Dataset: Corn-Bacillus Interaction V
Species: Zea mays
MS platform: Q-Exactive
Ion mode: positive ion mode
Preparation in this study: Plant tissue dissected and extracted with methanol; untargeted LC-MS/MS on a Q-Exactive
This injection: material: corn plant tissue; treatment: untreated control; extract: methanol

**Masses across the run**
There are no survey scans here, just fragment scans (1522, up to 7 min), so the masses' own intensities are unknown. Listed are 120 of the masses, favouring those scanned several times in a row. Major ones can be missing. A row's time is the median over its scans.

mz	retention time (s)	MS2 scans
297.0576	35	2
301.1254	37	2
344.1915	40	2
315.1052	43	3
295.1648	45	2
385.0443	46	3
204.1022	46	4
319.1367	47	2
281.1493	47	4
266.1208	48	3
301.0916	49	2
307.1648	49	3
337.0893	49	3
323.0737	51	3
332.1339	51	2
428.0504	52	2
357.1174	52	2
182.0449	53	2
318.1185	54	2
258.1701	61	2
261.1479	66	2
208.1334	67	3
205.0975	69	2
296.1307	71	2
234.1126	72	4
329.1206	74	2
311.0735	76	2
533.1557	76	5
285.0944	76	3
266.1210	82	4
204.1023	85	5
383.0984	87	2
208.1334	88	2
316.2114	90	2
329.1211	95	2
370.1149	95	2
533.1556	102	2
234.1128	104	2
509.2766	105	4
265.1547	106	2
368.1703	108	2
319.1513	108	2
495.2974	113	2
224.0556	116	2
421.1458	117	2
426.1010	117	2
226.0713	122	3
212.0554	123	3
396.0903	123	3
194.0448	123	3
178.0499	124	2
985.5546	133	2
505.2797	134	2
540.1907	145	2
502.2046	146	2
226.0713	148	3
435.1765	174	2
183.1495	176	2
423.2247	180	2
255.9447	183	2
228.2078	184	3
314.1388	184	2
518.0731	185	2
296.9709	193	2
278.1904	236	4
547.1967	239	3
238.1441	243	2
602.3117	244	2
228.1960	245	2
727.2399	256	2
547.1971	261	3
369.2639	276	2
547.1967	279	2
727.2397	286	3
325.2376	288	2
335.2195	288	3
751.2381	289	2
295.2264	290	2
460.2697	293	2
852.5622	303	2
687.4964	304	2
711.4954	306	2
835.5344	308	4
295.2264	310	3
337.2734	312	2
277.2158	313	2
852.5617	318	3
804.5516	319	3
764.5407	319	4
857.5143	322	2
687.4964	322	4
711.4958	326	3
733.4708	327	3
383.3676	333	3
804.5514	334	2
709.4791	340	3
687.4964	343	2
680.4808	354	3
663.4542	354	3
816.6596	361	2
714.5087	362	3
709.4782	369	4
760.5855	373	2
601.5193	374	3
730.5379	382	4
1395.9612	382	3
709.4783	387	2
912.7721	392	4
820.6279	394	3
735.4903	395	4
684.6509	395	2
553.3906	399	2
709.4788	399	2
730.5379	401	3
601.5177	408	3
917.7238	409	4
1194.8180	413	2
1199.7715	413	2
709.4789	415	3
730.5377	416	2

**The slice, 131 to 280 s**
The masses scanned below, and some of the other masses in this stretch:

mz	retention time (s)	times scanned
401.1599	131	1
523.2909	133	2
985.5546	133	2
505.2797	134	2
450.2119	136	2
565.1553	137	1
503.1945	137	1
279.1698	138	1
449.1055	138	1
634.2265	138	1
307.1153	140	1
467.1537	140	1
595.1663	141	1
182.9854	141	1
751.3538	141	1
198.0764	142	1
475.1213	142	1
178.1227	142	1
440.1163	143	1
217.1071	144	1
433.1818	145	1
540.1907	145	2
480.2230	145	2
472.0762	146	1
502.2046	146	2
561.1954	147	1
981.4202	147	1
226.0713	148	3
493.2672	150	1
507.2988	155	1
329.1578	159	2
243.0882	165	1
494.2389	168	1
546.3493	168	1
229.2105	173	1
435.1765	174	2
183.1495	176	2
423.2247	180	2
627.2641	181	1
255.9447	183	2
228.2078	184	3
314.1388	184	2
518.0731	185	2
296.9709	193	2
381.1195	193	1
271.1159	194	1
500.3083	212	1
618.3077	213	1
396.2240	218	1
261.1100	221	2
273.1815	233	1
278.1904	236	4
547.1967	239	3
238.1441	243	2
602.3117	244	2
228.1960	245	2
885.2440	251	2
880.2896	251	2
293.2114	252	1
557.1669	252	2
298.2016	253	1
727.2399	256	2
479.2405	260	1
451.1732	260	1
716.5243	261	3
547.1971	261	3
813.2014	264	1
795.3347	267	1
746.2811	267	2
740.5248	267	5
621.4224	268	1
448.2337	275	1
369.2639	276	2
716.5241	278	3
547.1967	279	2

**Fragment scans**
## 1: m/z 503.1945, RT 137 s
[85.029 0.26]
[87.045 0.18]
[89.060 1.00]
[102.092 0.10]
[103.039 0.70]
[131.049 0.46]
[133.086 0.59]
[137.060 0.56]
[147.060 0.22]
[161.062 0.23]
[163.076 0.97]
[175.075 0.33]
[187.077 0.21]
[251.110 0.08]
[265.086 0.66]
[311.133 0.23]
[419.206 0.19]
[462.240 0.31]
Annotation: Best ion formula, uncertain: C26H31O10+. A better scan would help confirm this. Estimated probability 0.70.
Peak assignments: 419.206 C23H31O7+ loss of C3O3; 311.133 C12H23O9+; 265.086 C17H13O3+; 175.075 C11H11O2+; 163.076 C10H11O2+; 137.060 C8H9O2+; 133.086 C6H13O3+; 131.049 C9H7O+; 103.039 C4H7O3+; 89.060 C4H9O2+; 87.045 C4H7O2+; 85.029 C4H5O2+

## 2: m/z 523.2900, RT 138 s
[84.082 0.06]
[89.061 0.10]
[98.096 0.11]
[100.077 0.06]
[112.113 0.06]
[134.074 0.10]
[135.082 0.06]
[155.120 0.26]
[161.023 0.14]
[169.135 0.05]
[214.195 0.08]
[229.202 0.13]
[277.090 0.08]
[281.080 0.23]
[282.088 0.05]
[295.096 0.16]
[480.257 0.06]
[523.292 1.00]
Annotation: By mass alone: 100.077 C5H10NO+, 98.096 C6H12N+, 84.082 C5H10N+.

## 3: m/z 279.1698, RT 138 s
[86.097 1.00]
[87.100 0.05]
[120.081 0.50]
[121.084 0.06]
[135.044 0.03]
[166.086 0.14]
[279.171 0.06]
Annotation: [M+H]+ of C15H22N2O3; a weak lead is H-Leu-Phe-OH, CC(C)CC(N)C(=O)NC(Cc1ccccc1)C(=O)O or something close to it. Estimated probability 0.52. Likely class: Carboxylic acids and derivatives.
Peak assignments: 279.171 C15H23N2O3+ (precursor); 166.086 C9H12NO2+; 120.081 C8H10N+; 86.097 C5H12N+

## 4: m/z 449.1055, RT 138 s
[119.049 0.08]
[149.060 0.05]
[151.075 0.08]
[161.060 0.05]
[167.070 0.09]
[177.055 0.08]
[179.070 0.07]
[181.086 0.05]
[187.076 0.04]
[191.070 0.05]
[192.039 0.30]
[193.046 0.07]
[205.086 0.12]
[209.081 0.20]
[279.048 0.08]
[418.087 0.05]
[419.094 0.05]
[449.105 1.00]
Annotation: Mass differences fit CH2O to 419.094. Candidate ion formulas, none certain: C19H22NaO11+ 0.55. Top candidate: [M+Na]+ of C19H22O11. Under C19H22NaO11+: fragments: 419.094 C18H20NaO10+, 279.048 C11H12NaO7+, 209.081 C11H13O4+, 205.086 C12H13O3+, 193.046 C8H10NaO4+, 191.070 C11H11O3+, 187.076 C12H11O2+, 181.086 C10H13O3+, 179.070 C10H11O3+, 177.055 C10H9O3+, 167.070 C9H11O3+, 161.060 C10H9O2+, 151.075 C9H11O2+, 149.060 C9H9O2+, 119.049 C8H7O+.

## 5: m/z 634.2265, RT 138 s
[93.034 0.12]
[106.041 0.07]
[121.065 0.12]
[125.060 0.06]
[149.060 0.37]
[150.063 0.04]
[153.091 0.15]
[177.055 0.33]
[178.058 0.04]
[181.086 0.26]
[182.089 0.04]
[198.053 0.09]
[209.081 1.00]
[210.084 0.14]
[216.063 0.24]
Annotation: By mass alone: 125.060 C7H9O2+, 121.065 C8H9O+, 93.034 C6H5O+.

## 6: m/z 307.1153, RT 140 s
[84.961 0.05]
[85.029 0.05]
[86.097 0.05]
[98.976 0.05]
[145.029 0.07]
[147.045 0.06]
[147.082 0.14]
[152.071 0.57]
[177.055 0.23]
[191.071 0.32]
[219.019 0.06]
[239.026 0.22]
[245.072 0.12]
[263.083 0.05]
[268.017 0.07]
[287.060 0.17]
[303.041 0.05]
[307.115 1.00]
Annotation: Best ion formula, uncertain: C14H20NaO6+. A better scan would help confirm this.

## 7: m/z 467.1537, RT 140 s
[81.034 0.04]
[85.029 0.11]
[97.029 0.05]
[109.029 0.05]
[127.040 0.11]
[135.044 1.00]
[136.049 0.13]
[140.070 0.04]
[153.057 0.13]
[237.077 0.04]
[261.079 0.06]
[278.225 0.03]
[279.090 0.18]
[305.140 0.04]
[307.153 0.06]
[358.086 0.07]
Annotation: Ion C22H27O11+, likely [M+H]+ of C22H26O11; structure open. This ion alone may not settle the call. Estimated probability 0.83.
Peak assignments: 307.153 C17H23O5+; 135.044 C8H7O2+; 109.029 C6H5O2+; 97.029 C5H5O2+; 85.029 C4H5O2+

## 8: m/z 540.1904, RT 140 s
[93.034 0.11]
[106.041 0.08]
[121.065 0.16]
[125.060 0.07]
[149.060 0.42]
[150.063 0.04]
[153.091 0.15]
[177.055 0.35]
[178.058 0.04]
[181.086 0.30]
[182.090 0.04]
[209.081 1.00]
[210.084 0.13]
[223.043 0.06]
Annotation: By mass alone: 125.060 C7H9O2+, 121.065 C8H9O+, 93.034 C6H5O+.

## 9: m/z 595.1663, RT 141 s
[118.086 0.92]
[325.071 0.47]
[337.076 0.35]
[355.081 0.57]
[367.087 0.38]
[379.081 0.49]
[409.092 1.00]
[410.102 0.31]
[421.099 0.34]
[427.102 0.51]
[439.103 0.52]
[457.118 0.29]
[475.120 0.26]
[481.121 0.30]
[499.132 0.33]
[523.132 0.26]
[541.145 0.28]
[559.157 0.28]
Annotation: The ion is C27H31O15+.

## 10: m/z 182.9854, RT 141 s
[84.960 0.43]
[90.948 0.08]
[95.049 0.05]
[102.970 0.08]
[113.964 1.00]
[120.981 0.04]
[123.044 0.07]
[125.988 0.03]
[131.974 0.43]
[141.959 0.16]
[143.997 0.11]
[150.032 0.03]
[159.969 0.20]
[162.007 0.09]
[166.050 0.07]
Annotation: Reads as inorganic or metal-containing ion. Estimated probability 0.80.

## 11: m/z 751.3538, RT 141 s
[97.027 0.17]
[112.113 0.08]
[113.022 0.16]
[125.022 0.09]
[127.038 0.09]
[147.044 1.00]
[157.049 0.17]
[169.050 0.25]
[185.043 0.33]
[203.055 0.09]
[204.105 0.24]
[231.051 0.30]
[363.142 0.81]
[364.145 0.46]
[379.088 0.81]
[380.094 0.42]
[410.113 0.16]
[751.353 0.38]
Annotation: By mass alone: 112.113 C7H14N+.

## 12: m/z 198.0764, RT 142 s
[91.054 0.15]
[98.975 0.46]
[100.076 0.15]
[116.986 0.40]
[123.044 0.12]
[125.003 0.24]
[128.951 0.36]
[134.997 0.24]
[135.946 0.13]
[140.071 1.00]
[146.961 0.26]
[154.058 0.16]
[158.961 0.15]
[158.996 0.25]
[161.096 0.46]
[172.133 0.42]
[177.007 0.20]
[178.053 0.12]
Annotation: Ion C9H12NO4+, likely [M+H]+ of C9H11NO4; structure open. Some main peaks are unassigned, so the spectrum may be mixed.

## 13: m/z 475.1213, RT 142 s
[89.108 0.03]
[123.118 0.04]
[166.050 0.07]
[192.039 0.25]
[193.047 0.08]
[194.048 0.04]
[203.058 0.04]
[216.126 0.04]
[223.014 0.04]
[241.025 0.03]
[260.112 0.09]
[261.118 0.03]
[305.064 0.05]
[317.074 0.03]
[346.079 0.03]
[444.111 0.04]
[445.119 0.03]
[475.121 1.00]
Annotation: Mass differences fit C5H7NO3 to 346.079. By mass alone: 89.108 C4H13N2+.

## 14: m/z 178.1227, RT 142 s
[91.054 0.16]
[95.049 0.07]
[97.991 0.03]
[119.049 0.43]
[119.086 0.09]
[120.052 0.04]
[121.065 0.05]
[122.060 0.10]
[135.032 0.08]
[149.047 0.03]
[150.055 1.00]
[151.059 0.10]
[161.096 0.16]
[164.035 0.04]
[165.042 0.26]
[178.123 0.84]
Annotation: Ion C11H16NO+, likely [M+H]+ of C11H15NO; structure open.

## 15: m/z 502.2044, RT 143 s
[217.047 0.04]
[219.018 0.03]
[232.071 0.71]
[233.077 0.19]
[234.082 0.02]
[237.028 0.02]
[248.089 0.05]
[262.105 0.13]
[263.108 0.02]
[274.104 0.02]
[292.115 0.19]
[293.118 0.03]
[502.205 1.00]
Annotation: Ion C24H33NNaO9+, likely [M+Na]+ of C24H33NO9; structure open. Estimated probability 0.78.
Peak assignments: 502.205 C24H33NNaO9+ (precursor); 292.115 C13H19NNaO5+; 262.105 C12H17NNaO4+; 248.089 C11H15NNaO4+; 232.071 C11H13NaO4+•; 217.047 C10H10NaO4+
Chance of each structure for C24H33NO9 [M+Na]+: COc1cc(C(NCCO)C(CO)Oc2c(OC)cc(C=CCO)cc2OC)cc(OC)c1O (in silico) (20%); other (80%)

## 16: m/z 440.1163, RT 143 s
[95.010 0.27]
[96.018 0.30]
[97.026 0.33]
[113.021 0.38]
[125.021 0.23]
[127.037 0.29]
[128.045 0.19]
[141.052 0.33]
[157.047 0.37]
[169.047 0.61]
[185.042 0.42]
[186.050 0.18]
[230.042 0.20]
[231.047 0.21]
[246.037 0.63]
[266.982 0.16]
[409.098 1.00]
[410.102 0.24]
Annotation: Ion C17H23NNaO11+, likely [M+Na]+ of C17H23NO11; structure open. Estimated probability 0.78.
Peak assignments: 409.098 C16H20NNaO10+•; 246.037 C10H9NNaO5+; 231.047 C7H12NaO7+; 230.042 C10H9NNaO4+; 185.042 C6H10NaO5+; 169.047 C6H10NaO4+; 157.047 C5H10NaO4+; 141.052 C5H10NaO3+; 127.037 C4H8NaO3+; 125.021 C4H6NaO3+; 113.021 C3H6NaO3+; 97.026 C3H6NaO2+; 95.010 C3H4NaO2+
Chance of each structure for C17H23NO11 [M+Na]+: HDM2BOA-glucoside, COc1ccc2c(c1OC)OC(OC1OC(CO)C(O)C(O)C1O)C(=O)N2OC (44%); other (56%)

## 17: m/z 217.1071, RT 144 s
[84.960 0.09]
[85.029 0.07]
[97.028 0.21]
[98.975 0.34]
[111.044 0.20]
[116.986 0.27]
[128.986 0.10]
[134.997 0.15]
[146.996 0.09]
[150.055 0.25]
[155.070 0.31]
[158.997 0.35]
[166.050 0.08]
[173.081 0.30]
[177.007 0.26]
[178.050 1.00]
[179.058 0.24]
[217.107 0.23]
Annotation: The ion is C10H17O5+. This ion alone may not settle the call. Some main peaks are unassigned, so the spectrum may be mixed.

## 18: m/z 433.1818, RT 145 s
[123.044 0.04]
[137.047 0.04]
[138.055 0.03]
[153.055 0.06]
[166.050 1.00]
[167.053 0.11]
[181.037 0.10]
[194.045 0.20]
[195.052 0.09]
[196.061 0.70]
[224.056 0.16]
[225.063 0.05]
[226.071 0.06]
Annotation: Ion C18H29N2O10+, likely [M+NH4]+ of C18H25NO10; structure open. Estimated probability 0.81.
Peak assignments: 226.071 C10H12NO5+; 224.056 C10H10NO5+; 196.061 C9H10NO4+; 194.045 C9H8NO4+; 181.037 C8H7NO4+•; 166.050 C8H8NO3+; 153.055 C8H9O3+; 123.044 C7H7O2+

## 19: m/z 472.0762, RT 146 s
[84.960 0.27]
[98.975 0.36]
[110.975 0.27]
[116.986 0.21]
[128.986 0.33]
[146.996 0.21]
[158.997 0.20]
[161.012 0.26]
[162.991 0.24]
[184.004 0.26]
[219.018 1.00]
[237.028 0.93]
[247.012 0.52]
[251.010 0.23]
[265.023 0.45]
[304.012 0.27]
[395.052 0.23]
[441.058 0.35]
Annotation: Reads as metal adduct ion. Estimated probability 0.78.

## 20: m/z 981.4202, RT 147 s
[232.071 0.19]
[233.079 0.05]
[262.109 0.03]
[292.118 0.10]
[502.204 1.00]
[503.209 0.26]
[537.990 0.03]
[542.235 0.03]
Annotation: Appears at about the same time as scan 15, and the two masses fit one molecule, C24H33NO9, as [M+Na]+ there and [2M+Na]+ here. That would make the ion C48H66N2NaO18+.
Peak assignments: 502.204 C24H33NNaO9+; 292.118 C15H18NO5+; 233.079 C11H14NaO4+; 232.071 C11H13NaO4+•

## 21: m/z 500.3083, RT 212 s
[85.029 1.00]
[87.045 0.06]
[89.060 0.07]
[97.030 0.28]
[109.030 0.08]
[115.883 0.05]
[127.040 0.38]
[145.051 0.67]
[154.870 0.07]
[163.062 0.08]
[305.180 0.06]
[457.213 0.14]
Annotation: The ion is C22H46NO11+. A better scan would help confirm this. Estimated probability 0.90.
Peak assignments: 89.060 C4H9O2+; 87.045 C4H7O2+; 85.029 C4H5O2+

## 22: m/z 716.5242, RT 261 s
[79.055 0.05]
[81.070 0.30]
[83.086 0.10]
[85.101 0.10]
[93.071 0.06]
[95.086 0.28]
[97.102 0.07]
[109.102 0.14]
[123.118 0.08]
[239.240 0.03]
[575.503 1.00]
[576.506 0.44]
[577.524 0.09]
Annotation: [M+H]+ of PE 34:2, C39H74NO8P (rule-based lipid annotation). Only the total of carbons and double bonds is known.
Peak assignments: 575.503 C37H67O4+; 109.102 C8H13+; 97.102 C7H13+; 95.086 C7H11+; 85.101 C6H13+; 83.086 C6H11+; 81.070 C6H9+; 79.055 C6H7+

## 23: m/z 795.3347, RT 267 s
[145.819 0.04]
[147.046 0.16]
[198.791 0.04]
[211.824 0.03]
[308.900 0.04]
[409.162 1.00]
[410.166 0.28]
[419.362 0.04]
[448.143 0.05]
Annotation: Best ion formula, uncertain: C44H52NaO12+. A better scan would help confirm this. Estimated probability 0.89.
Peak assignments: 409.162 C22H26NaO6+

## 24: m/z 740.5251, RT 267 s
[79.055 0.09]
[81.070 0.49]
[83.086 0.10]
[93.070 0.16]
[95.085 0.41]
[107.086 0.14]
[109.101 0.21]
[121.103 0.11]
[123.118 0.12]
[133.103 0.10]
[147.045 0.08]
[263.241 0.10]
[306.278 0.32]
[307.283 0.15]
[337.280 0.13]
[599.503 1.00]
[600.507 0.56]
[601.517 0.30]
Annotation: PE 36:4, C41H74NO8P, [M+H]+; phosphatidylethanolamine by its class-specific fragments. Sum composition; the individual chains are not resolved.
Peak assignments: 601.517 C39H69O4+; 599.503 C39H67O4+; 306.278 C20H36NO+; 109.101 C8H13+; 107.086 C8H11+; 95.085 C7H11+; 93.070 C7H9+; 83.086 C6H11+; 81.070 C6H9+; 79.055 C6H7+

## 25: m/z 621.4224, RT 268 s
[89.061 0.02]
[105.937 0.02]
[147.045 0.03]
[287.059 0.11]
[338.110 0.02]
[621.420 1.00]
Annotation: Best ion formula, uncertain: C30H62NaO11+. This ion alone may not settle the call.

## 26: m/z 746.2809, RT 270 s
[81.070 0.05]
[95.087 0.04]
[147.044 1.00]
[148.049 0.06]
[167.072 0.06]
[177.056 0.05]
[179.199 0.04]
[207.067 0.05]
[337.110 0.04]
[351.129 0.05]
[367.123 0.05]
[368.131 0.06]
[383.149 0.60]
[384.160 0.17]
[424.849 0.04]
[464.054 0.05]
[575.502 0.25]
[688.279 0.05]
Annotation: Ion C40H44NO13+, likely [M+NH4]+ of C40H40O13; structure open. Estimated probability 0.97.
Peak assignments: 688.279 C38H42NO11+ loss of C2H2O2; 384.160 C25H22NO3+; 383.149 C22H23O6+; 367.123 C14H23O11+; 351.129 C14H23O10+; 147.044 C9H7O2+; 81.070 C6H9+
Chance of each structure for C40H40O13 [M+NH4]+: COc1cc(C2OC(c3cc(OC)c(O)c(OC)c3)C(COC(=O)C=Cc3ccc(O)cc3)C2COC(=O)C=Cc2ccc(O)cc2)cc(OC)c1O (13%); COc1cc(C2OC(c3cc(OC)c(O)c(OC)c3)C(COC(=O)C=Cc3ccc(O)cc3)C2COC(=O)C=Cc2ccc(O)cc2)cc(CO)c1O (4%); other (83%)

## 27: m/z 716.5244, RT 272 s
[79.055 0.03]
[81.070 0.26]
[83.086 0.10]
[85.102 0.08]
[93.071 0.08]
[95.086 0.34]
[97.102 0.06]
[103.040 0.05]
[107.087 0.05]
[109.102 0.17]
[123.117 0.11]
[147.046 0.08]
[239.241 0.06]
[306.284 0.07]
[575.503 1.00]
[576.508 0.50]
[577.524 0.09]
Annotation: phosphatidylethanolamine; PE 34:2; C39H74NO8P; [M+H]+.
Peak assignments: 575.503 C37H67O4+; 123.117 C9H15+; 103.040 C4H7O3+; 95.086 C7H11+; 93.071 C7H9+; 85.102 C6H13+; 83.086 C6H11+; 81.070 C6H9+

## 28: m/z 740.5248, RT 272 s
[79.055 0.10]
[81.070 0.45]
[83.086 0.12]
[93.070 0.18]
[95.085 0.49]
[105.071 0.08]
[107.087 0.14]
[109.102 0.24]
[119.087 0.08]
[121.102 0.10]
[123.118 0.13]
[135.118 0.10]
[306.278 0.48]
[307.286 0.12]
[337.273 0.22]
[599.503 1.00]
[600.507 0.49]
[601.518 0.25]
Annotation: [M+H]+ of PE 36:4, C41H74NO8P (rule-based lipid annotation).
Peak assignments: 601.518 C39H69O4+; 599.503 C39H67O4+; 337.273 C21H37O3+; 306.278 C20H36NO+; 95.085 C7H11+; 93.070 C7H9+; 83.086 C6H11+; 81.070 C6H9+; 79.055 C6H7+

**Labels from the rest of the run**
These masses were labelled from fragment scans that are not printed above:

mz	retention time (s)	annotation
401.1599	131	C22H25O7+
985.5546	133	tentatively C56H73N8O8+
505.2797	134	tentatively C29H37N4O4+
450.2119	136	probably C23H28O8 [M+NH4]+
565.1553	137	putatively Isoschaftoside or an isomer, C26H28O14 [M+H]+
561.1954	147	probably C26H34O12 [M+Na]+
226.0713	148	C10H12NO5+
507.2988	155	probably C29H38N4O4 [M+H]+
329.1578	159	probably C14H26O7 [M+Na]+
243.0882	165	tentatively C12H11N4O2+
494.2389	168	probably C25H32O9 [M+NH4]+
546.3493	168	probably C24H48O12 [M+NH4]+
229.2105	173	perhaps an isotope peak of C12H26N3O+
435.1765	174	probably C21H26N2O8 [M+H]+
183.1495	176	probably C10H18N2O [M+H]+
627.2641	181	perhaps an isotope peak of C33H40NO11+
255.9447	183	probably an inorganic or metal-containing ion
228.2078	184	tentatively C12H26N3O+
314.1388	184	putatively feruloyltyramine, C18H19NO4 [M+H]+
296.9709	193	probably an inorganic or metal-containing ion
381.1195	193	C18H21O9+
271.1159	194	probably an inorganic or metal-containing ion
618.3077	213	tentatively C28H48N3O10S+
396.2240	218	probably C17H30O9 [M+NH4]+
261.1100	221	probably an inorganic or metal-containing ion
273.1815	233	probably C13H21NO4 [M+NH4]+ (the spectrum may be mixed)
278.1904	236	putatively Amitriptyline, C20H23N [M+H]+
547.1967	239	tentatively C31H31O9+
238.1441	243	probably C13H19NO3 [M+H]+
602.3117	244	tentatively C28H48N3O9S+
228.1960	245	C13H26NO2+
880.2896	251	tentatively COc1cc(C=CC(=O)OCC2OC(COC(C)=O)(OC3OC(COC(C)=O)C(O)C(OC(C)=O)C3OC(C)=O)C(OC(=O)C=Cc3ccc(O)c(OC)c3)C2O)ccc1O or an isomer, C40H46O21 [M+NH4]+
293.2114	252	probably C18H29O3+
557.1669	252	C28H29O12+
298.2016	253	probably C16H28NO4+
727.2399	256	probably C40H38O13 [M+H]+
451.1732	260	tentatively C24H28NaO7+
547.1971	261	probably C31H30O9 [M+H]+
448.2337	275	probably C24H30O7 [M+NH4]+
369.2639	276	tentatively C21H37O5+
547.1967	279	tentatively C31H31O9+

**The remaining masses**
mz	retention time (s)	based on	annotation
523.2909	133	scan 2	no label
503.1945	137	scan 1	tentatively C26H31O10+
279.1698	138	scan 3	tentatively H-Leu-Phe-OH or an isomer, C15H22N2O3 [M+H]+
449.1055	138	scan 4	no label
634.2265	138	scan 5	no label
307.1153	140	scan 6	tentatively C14H20NaO6+
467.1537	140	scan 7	probably C22H26O11 [M+H]+
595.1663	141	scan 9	probably C27H31O15+
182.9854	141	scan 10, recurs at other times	probably an inorganic or metal-containing ion (perhaps background, or a peak's tail)
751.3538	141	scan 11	no label
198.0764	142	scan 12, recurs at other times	probably C9H11NO4 [M+H]+ (the spectrum may be mixed) (perhaps background, or a peak's tail)
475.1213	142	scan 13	no label
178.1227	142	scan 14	probably C11H15NO [M+H]+
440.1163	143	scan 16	probably C17H23NO11 [M+Na]+
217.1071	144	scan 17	probably C10H17O5+ (the spectrum may be mixed)
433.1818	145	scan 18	probably C18H25NO10 [M+NH4]+
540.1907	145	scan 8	no label
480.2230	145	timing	probably [M+H]+ of the molecule that gives 502.2046 (C24H33NO9)
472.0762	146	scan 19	probably a metal adduct ion
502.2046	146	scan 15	probably C24H33NO9 [M+Na]+
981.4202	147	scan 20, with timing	probably [2M+Na]+ of the molecule that gives 502.2046 (C24H33NO9)
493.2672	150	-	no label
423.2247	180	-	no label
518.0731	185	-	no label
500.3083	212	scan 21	probably C22H46NO11+
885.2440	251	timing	probably [M+Na]+ of the molecule that gives 880.2896 (C40H46O21)
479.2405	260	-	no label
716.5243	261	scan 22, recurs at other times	PE 34:2, C39H74NO8P [M+H]+ (perhaps background, or a peak's tail)
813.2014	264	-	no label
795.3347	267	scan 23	tentatively C44H52NaO12+
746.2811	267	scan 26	probably C40H40O13 [M+NH4]+
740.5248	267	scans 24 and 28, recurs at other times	PE 36:4, C41H74NO8P [M+H]+ (perhaps background, or a peak's tail)
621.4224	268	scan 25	tentatively C30H62NaO11+
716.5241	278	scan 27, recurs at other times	PE 34:2, C39H74NO8P [M+H]+ (perhaps background, or a peak's tail)

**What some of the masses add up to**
- At 146 s, 3 masses probably come from one molecule, C24H33NO9: 502.2046 [M+Na]+, 480.2230 [M+H]+ and 981.4202 [2M+Na]+.
- At 251 s, 2 masses probably come from one molecule, tentatively COc1cc(C=CC(=O)OCC2OC(COC(C)=O)(OC3OC(COC(C)=O)C(O)C(OC(C)=O)C3OC(C)=O)C(OC(=O)C=Cc3ccc(O)c(OC)c3)C2O)ccc1O or an isomer (C40H46O21): 880.2896 [M+NH4]+ and 885.2440 [M+Na]+.